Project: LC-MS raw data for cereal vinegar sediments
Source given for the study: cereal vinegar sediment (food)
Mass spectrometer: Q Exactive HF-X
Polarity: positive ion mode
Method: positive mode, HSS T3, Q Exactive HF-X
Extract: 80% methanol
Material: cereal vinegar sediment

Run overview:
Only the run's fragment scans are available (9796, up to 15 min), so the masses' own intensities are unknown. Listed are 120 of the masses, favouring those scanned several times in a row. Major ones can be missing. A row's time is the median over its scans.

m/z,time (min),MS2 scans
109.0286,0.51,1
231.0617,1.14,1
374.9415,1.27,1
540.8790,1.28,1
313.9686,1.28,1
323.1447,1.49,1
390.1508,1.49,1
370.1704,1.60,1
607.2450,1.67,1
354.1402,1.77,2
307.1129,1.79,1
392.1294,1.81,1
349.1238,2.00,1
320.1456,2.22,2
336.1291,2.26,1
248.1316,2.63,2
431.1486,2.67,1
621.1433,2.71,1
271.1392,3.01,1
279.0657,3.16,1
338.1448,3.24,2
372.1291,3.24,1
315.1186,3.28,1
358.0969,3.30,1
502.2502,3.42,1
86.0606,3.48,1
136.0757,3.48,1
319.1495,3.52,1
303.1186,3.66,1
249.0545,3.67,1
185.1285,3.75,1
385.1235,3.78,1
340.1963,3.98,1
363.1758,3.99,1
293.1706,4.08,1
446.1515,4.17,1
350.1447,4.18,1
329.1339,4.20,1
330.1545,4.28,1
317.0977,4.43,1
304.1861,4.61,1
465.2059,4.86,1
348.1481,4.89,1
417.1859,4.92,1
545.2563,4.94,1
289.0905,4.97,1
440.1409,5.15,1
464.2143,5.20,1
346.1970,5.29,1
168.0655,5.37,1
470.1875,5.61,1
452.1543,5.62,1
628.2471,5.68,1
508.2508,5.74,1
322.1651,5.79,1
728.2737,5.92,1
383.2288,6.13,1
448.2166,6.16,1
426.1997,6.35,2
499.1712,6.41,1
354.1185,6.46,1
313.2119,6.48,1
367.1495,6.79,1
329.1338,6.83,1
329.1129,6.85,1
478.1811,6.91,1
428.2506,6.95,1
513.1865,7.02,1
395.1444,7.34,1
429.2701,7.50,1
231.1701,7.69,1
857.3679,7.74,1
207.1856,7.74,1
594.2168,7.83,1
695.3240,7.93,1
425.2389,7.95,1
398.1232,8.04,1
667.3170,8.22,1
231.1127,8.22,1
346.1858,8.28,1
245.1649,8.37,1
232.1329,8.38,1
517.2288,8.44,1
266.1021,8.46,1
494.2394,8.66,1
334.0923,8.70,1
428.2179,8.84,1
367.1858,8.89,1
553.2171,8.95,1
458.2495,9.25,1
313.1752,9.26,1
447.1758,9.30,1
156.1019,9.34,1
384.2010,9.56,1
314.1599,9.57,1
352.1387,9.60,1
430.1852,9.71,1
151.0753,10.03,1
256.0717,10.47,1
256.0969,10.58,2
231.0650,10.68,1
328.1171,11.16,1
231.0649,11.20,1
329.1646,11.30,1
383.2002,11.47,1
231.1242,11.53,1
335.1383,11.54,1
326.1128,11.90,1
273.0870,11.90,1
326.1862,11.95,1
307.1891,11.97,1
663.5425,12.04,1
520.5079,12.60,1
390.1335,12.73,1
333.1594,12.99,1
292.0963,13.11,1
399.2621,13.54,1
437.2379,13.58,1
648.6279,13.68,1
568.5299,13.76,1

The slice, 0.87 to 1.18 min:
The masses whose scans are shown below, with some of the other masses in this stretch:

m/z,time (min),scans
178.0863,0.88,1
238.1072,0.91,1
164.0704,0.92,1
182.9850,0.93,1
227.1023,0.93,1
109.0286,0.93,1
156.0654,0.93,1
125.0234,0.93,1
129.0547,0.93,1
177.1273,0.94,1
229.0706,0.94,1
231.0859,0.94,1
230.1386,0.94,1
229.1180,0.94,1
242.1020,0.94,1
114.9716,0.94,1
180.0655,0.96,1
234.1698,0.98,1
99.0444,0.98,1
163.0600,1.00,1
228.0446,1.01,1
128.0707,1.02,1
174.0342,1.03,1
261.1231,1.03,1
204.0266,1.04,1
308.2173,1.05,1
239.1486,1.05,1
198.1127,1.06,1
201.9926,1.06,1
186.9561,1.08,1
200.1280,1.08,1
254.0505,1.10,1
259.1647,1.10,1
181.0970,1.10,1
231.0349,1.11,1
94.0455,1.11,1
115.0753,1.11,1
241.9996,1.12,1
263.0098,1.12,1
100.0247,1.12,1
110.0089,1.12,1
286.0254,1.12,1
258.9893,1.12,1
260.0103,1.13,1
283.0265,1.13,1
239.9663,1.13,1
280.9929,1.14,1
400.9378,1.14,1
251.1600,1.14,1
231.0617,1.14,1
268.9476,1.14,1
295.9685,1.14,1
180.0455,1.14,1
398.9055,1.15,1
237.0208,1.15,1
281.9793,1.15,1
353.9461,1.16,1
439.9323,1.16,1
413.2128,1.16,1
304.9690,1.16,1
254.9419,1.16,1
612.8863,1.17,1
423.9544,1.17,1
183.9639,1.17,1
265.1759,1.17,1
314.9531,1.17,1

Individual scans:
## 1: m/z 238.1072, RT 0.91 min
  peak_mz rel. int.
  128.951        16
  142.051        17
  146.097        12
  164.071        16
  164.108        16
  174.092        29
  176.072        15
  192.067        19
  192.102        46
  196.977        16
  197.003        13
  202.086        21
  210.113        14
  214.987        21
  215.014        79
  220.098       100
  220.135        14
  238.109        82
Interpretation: The ion is C12H16NO4+. Confidence 0.99.
Peaks: 142.051 C6H8NO3+ (loss of C6H8O); 146.097 C10H12N+ (loss of C2H4O4); 164.071 C9H10NO2+ (loss of C3H6O2); 164.108 C10H14NO+ (loss of C2H2O3); 174.092 C11H12NO+ (loss of CH2O2 + H2O); 176.072 C10H10NO2+ (loss of C2H6O2); 192.067 C10H10NO3+ (loss of C2H6O); 192.102 C11H14NO2+ (loss of CH2O2); 202.086 C12H12NO2+ (loss of 2 H2O); 210.113 C11H16NO3+ (loss of CO); 220.098 C12H14NO3+ (loss of H2O); 238.109 C12H16NO4+ (precursor)

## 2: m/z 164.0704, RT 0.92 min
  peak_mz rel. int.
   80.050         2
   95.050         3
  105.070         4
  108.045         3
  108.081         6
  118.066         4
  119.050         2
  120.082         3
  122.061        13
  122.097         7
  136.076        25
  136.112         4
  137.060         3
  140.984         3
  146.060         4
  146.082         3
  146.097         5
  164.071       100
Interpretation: The ion is C9H10NO2+. Confidence 1.00.
Peaks: 80.050 C5H6N+ (loss of C4H4O2); 95.050 C6H7O+ (loss of C3H3NO); 105.070 C8H9+ (loss of CHNO2); 108.045 C6H6NO+ (loss of C3H4O); 108.081 C7H10N+ (loss of C2O2); 118.066 C8H8N+ (loss of CH2O2); 119.050 C8H7O+ (loss of CH3NO); 120.082 C8H10N+ (loss of CO2); 122.061 C7H8NO+ (loss of C2H2O); 136.076 C8H10NO+ (loss of CO); 137.060 C8H9O2+ (loss of HCN); 146.060 C9H8NO+ (loss of H2O); 164.071 C9H10NO2+ (precursor)

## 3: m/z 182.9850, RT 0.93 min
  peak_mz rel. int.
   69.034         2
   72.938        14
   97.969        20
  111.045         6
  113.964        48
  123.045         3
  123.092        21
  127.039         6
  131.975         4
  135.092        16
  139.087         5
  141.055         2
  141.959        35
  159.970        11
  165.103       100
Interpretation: Reads as inorganic or metal-containing ion. This scan alone may not settle the call. Confidence 0.78.

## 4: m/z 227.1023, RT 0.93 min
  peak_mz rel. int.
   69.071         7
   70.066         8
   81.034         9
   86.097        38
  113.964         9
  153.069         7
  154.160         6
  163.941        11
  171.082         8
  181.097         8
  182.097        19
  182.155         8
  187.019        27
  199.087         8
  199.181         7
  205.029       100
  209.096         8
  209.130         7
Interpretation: Ion formula probably C10H15N2O4+. The call may need more than this one scan. Much of the strong signal is not assigned to this ion.

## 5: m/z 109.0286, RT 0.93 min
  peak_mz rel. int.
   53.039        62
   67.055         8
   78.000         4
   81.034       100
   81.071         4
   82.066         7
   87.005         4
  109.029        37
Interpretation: The ion is C6H5O2+. Confidence 1.00.
Chance of each structure: 1,4-benzoquinone, O=C1C=CC(=O)C=C1 as [M+H]+, p=0.27; 5-Hydroxymethyl-2-furancarboxaldehyde, O=Cc1ccc(CO)o1 as [M+H-H2O]+, p=0.10; 1,2-Benzoquinone, O=C1C=CC=CC1=O as [M+H]+, p=0.06; not listed, p=0.57
Peaks: 53.039 C4H5+ (loss of C2O2); 81.034 C5H5O+ (loss of CO); 109.029 C6H5O2+ (precursor)

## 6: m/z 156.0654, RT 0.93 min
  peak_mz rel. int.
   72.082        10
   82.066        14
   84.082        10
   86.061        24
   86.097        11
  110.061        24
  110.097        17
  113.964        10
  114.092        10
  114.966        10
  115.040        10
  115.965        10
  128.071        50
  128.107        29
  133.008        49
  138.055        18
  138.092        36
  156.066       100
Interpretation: Likely formula C7H9NO3 ([M+H]+, ion C7H10NO3+). Confidence 0.78.
Peaks: 72.082 C4H10N+ (loss of C3O3); 82.066 C5H8N+ (loss of C2H2O3); 84.082 C5H10N+ (loss of C2O3); 86.061 C4H8NO+ (loss of C3H2O2); 110.061 C6H8NO+ (loss of CH2O2); 115.040 C5H7O3+ (loss of C2H3N); 128.071 C6H10NO2+ (loss of CO); 138.055 C7H8NO2+ (loss of H2O); 156.066 C7H10NO3+ (precursor)

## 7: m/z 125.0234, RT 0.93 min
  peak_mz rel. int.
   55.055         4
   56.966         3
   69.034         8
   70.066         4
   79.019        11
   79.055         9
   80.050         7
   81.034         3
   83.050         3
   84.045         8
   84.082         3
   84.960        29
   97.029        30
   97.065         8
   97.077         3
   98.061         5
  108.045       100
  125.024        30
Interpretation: Ion formula probably C6H5O3+. The call may need more than this one scan.

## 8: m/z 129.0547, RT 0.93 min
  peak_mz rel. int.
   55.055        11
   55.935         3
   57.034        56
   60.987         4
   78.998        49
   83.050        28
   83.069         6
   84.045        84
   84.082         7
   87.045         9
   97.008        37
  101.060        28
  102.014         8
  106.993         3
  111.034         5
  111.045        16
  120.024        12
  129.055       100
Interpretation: The ion is C6H9O3+.

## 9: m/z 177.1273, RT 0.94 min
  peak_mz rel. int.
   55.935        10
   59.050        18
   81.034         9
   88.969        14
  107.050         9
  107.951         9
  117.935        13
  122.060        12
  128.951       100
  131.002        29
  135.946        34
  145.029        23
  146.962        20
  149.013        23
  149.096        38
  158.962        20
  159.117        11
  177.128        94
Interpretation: Ion formula probably C12H17O+. Much of the strong signal is not assigned to this ion.

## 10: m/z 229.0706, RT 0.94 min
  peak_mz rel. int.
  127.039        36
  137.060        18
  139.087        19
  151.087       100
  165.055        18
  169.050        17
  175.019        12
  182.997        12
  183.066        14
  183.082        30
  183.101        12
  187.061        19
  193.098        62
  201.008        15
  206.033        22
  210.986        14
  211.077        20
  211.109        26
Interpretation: Ion formula probably C10H13O6+. Much of the strong signal is not assigned to this ion.

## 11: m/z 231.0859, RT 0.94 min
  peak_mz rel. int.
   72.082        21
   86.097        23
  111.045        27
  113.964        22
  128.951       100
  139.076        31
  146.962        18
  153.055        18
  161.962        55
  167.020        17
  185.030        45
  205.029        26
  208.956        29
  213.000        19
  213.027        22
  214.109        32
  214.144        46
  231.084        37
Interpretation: Small ions: 153.055 C8H9O3+, 111.045 C6H7O2+, 72.082 C4H10N+.

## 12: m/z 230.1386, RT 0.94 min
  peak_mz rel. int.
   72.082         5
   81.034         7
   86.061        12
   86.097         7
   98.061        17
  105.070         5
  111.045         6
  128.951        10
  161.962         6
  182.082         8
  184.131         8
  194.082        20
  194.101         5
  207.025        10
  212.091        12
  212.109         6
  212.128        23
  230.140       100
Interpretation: The ion is C11H20NO4+.

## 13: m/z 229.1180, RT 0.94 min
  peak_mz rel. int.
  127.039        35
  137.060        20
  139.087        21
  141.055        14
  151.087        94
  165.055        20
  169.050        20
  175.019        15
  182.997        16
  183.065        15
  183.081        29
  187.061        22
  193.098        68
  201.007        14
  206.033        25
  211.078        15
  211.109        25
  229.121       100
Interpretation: Mass differences fit H2O to 211.109, 2 H2O to 193.098. Small ions: 169.050 C8H9O4+, 151.087 C8H11N2O+, 141.055 C7H9O3+, 139.087 C7H11N2O+, 127.039 C6H7O3+.

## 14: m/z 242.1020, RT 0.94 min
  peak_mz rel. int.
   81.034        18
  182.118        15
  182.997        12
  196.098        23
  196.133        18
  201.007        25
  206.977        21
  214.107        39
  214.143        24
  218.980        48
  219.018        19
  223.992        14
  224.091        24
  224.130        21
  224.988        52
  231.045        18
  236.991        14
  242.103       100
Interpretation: Likely formula C11H15NO5 ([M+H]+, ion C11H16NO5+).

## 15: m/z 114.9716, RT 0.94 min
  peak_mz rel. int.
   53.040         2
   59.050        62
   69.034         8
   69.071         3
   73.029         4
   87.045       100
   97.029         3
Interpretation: No confident match or formula.

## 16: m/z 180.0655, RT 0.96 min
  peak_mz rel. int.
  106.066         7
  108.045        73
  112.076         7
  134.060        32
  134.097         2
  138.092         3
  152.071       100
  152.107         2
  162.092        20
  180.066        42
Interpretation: The ion is C9H10NO3+. Confidence 1.00.
Chance of each structure: 2-[2-formyl-5-(hydroxymethyl)pyrrol-1-yl]propanoic acid, CC(C(=O)O)n1c(C=O)ccc1CO as [M+H-H2O]+ (in silico), p=0.17; CC1C(=O)OCc2ccc(C=O)n21 as [M+H]+, p=0.04; not listed, p=0.79
Peaks: 106.066 C7H8N+ (loss of C2H2O3); 108.045 C6H6NO+ (loss of C3H4O2); 134.060 C8H8NO+ (loss of CH2O2); 152.071 C8H10NO2+ (loss of CO); 180.066 C9H10NO3+ (precursor)

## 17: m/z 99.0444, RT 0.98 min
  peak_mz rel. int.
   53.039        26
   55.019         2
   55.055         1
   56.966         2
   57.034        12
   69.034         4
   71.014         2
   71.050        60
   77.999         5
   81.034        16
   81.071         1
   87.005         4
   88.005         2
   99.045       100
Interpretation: The ion is C5H7O2+. Confidence 1.00.
Peaks: 53.039 C4H5+ (loss of CH2O2); 57.034 C3H5O+ (loss of C2H2O); 69.034 C4H5O+ (loss of CH2O); 71.050 C4H7O+ (loss of CO); 81.034 C5H5O+ (loss of H2O); 99.045 C5H7O2+ (precursor)

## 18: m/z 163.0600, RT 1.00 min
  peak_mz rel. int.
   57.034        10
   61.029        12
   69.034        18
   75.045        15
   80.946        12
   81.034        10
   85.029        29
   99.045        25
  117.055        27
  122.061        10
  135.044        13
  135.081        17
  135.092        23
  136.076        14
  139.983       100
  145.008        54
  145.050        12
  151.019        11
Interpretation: The ion is C6H11O5+.

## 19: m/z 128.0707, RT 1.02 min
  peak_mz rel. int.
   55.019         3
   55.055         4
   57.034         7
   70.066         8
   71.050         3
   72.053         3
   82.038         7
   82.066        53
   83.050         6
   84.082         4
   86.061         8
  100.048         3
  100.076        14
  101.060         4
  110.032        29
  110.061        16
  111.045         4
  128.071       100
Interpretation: The ion is C6H10NO2+. Confidence 1.00.
Peaks: 55.019 C3H3O+ (loss of C3H7NO); 55.055 C4H7+ (loss of C2H3NO2); 57.034 C3H5O+ (loss of C3H5NO); 70.066 C4H8N+ (loss of C2H2O2); 71.050 C4H7O+ (loss of C2H3NO); 82.066 C5H8N+ (loss of CH2O2); 83.050 C5H7O+ (loss of CH3NO); 84.082 C5H10N+ (loss of CO2); 86.061 C4H8NO+ (loss of C2H2O); 100.076 C5H10NO+ (loss of CO); 101.060 C5H9O2+ (loss of HCN); 110.061 C6H8NO+ (loss of H2O); 111.045 C6H7O2+ (loss of NH3); 128.071 C6H10NO2+ (precursor)

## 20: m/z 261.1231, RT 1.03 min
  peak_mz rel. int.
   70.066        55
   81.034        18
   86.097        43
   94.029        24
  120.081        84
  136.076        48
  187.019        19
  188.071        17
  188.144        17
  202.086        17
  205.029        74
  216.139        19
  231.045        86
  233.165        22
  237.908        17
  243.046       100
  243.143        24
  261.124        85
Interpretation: Ion formula probably C14H17N2O3+.

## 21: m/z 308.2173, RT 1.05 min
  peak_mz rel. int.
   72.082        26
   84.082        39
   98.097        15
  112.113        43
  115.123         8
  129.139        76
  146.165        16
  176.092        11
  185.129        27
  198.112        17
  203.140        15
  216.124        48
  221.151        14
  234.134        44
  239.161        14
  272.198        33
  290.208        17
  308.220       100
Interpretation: Likely formula C13H29N3O5 ([M+H]+, ion C13H30N3O5+). Confidence 0.94. Likely class: Organooxygen compounds.
Peaks: 72.082 C4H10N+; 84.082 C5H10N+; 98.097 C6H12N+; 112.113 C7H14N+ (loss of C6H16N2O5); 115.123 C6H15N2+ (loss of C7H15NO5); 129.139 C7H17N2+ (loss of C6H13NO5); 146.165 C7H20N3+ (loss of C6H10O5); 176.092 C7H14NO4+ (loss of C6H16N2O); 203.140 C9H19N2O3+ (loss of C4H11NO2); 216.124 C10H18NO4+; 221.151 C9H21N2O4+ (loss of C4H9NO); 234.134 C10H20NO5+ (loss of C3H10N2); 239.161 C9H23N2O5+ (loss of C4H7N); 272.198 C13H26N3O3+ (loss of 2 H2O); 290.208 C13H28N3O4+ (loss of H2O); 308.220 C13H30N3O5+ (precursor)

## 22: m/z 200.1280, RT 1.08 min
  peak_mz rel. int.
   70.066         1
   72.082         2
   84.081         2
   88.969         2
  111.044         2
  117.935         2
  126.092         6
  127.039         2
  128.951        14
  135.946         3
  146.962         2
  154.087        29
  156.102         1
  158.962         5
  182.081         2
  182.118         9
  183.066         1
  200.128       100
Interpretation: The ion is C10H18NO3+. Confidence 0.98.
Peaks: 70.066 C4H8N+ (loss of C6H10O3); 72.082 C4H10N+ (loss of C6H8O3); 84.081 C5H10N+ (loss of C5H8O3); 111.044 C6H7O2+ (loss of C4H11NO); 126.092 C7H12NO+ (loss of C3H6O2); 127.039 C6H7O3+ (loss of C4H11N); 154.087 C8H12NO2+ (loss of C2H6O); 156.102 C8H14NO2+ (loss of C2H4O); 182.118 C10H16NO2+ (loss of H2O); 200.128 C10H18NO3+ (precursor)

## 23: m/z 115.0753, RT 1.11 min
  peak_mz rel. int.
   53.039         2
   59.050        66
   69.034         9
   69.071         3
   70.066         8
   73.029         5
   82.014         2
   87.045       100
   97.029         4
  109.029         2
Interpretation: Likely formula C6H10O2 ([M+H]+, ion C6H11O2+). Confidence 0.82.
Chance of each structure for C6H10O2 [M+H]+: Ethyl methacrylate, C=C(C)C(=O)OCC, p=0.39; Ethyl crotonate, CC=CC(=O)OCC, p=0.06; 6-ethyl-2,5-dioxabicyclo[2.1.1]hexane, CCC1C2COC1O2, p=0.04; not listed, p=0.51
Peaks: 59.050 C3H7O+ (loss of C3H4O); 69.034 C4H5O+ (loss of C2H6O); 73.029 C3H5O2+ (loss of C3H6); 87.045 C4H7O2+ (loss of C2H4)

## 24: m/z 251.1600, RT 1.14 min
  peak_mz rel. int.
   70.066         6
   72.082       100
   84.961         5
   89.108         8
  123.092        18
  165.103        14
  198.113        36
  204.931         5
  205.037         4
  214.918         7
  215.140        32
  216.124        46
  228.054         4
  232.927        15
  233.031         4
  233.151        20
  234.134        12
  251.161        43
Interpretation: Likely formula C10H22N2O5 ([M+H]+, ion C10H23N2O5+). Confidence 0.97.
Peaks: 70.066 C4H8N+ (loss of C6H15NO5); 72.082 C4H10N+ (loss of C6H13NO5); 89.108 C4H13N2+ (loss of C6H10O5); 123.092 C7H11N2+; 165.103 C9H13N2O+; 198.113 C10H16NO3+ (loss of 2 H2O + NH3); 215.140 C10H19N2O3+ (loss of 2 H2O); 216.124 C10H18NO4+ (loss of H2O + NH3); 233.151 C10H21N2O4+ (loss of H2O); 234.134 C10H20NO5+ (loss of NH3); 251.161 C10H23N2O5+ (precursor)

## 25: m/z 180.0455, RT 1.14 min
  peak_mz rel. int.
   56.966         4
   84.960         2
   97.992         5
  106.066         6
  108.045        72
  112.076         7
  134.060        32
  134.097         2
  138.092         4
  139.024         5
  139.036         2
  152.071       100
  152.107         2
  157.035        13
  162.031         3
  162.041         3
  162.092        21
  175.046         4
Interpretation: Small ions: 106.066 C7H8N+.

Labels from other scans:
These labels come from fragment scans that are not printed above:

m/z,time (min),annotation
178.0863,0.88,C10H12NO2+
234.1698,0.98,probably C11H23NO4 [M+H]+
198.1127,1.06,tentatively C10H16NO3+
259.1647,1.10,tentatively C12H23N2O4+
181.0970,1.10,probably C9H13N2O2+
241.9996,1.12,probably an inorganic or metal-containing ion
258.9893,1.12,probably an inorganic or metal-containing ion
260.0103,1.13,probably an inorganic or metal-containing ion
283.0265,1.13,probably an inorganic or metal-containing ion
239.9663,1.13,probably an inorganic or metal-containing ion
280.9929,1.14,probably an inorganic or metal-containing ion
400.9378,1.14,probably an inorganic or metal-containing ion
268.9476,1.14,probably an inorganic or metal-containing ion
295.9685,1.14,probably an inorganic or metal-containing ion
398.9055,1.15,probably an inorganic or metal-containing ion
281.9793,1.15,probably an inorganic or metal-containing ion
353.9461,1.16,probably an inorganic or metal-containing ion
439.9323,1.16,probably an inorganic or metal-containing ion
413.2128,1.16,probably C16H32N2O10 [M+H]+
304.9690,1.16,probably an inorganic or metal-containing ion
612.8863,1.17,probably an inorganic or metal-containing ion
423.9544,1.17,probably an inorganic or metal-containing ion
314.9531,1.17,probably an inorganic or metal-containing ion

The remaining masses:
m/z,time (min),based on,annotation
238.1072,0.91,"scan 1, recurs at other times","C12H16NO4+ (perhaps background, or a peak's tail)"
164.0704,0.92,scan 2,C9H10NO2+
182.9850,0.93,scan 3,probably an inorganic or metal-containing ion
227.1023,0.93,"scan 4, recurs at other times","tentatively C10H15N2O4+ (the spectrum may be mixed) (perhaps background, or a peak's tail)"
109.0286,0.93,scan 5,C6H5O2+
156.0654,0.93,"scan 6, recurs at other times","probably C7H9NO3 [M+H]+ (perhaps background, or a peak's tail)"
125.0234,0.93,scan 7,tentatively C6H5O3+
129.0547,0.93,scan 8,probably C6H9O3+
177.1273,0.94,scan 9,tentatively C12H17O+ (the spectrum may be mixed)
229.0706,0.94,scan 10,tentatively C10H13O6+ (the spectrum may be mixed)
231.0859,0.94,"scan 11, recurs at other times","no label (perhaps background, or a peak's tail)"
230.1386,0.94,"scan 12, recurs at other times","probably C11H20NO4+ (perhaps background, or a peak's tail)"
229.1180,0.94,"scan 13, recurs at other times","no label (perhaps background, or a peak's tail)"
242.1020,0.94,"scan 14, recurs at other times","probably C11H15NO5 [M+H]+ (perhaps background, or a peak's tail)"
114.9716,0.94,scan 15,no label
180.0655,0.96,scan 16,C9H10NO3+
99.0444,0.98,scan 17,C5H7O2+
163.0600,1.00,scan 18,probably C6H11O5+
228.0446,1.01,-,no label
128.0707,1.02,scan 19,C6H10NO2+
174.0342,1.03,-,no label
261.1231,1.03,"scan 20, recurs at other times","tentatively C14H17N2O3+ (perhaps background, or a peak's tail)"
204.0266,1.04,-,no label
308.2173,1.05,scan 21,probably C13H29N3O5 [M+H]+
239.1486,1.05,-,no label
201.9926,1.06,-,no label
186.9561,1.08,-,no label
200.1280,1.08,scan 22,C10H18NO3+
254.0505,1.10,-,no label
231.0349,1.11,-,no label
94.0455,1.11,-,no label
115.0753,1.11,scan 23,probably C6H10O2 [M+H]+
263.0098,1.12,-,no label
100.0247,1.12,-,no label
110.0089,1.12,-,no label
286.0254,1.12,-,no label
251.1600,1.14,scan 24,probably C10H22N2O5 [M+H]+
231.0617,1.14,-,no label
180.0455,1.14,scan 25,no label
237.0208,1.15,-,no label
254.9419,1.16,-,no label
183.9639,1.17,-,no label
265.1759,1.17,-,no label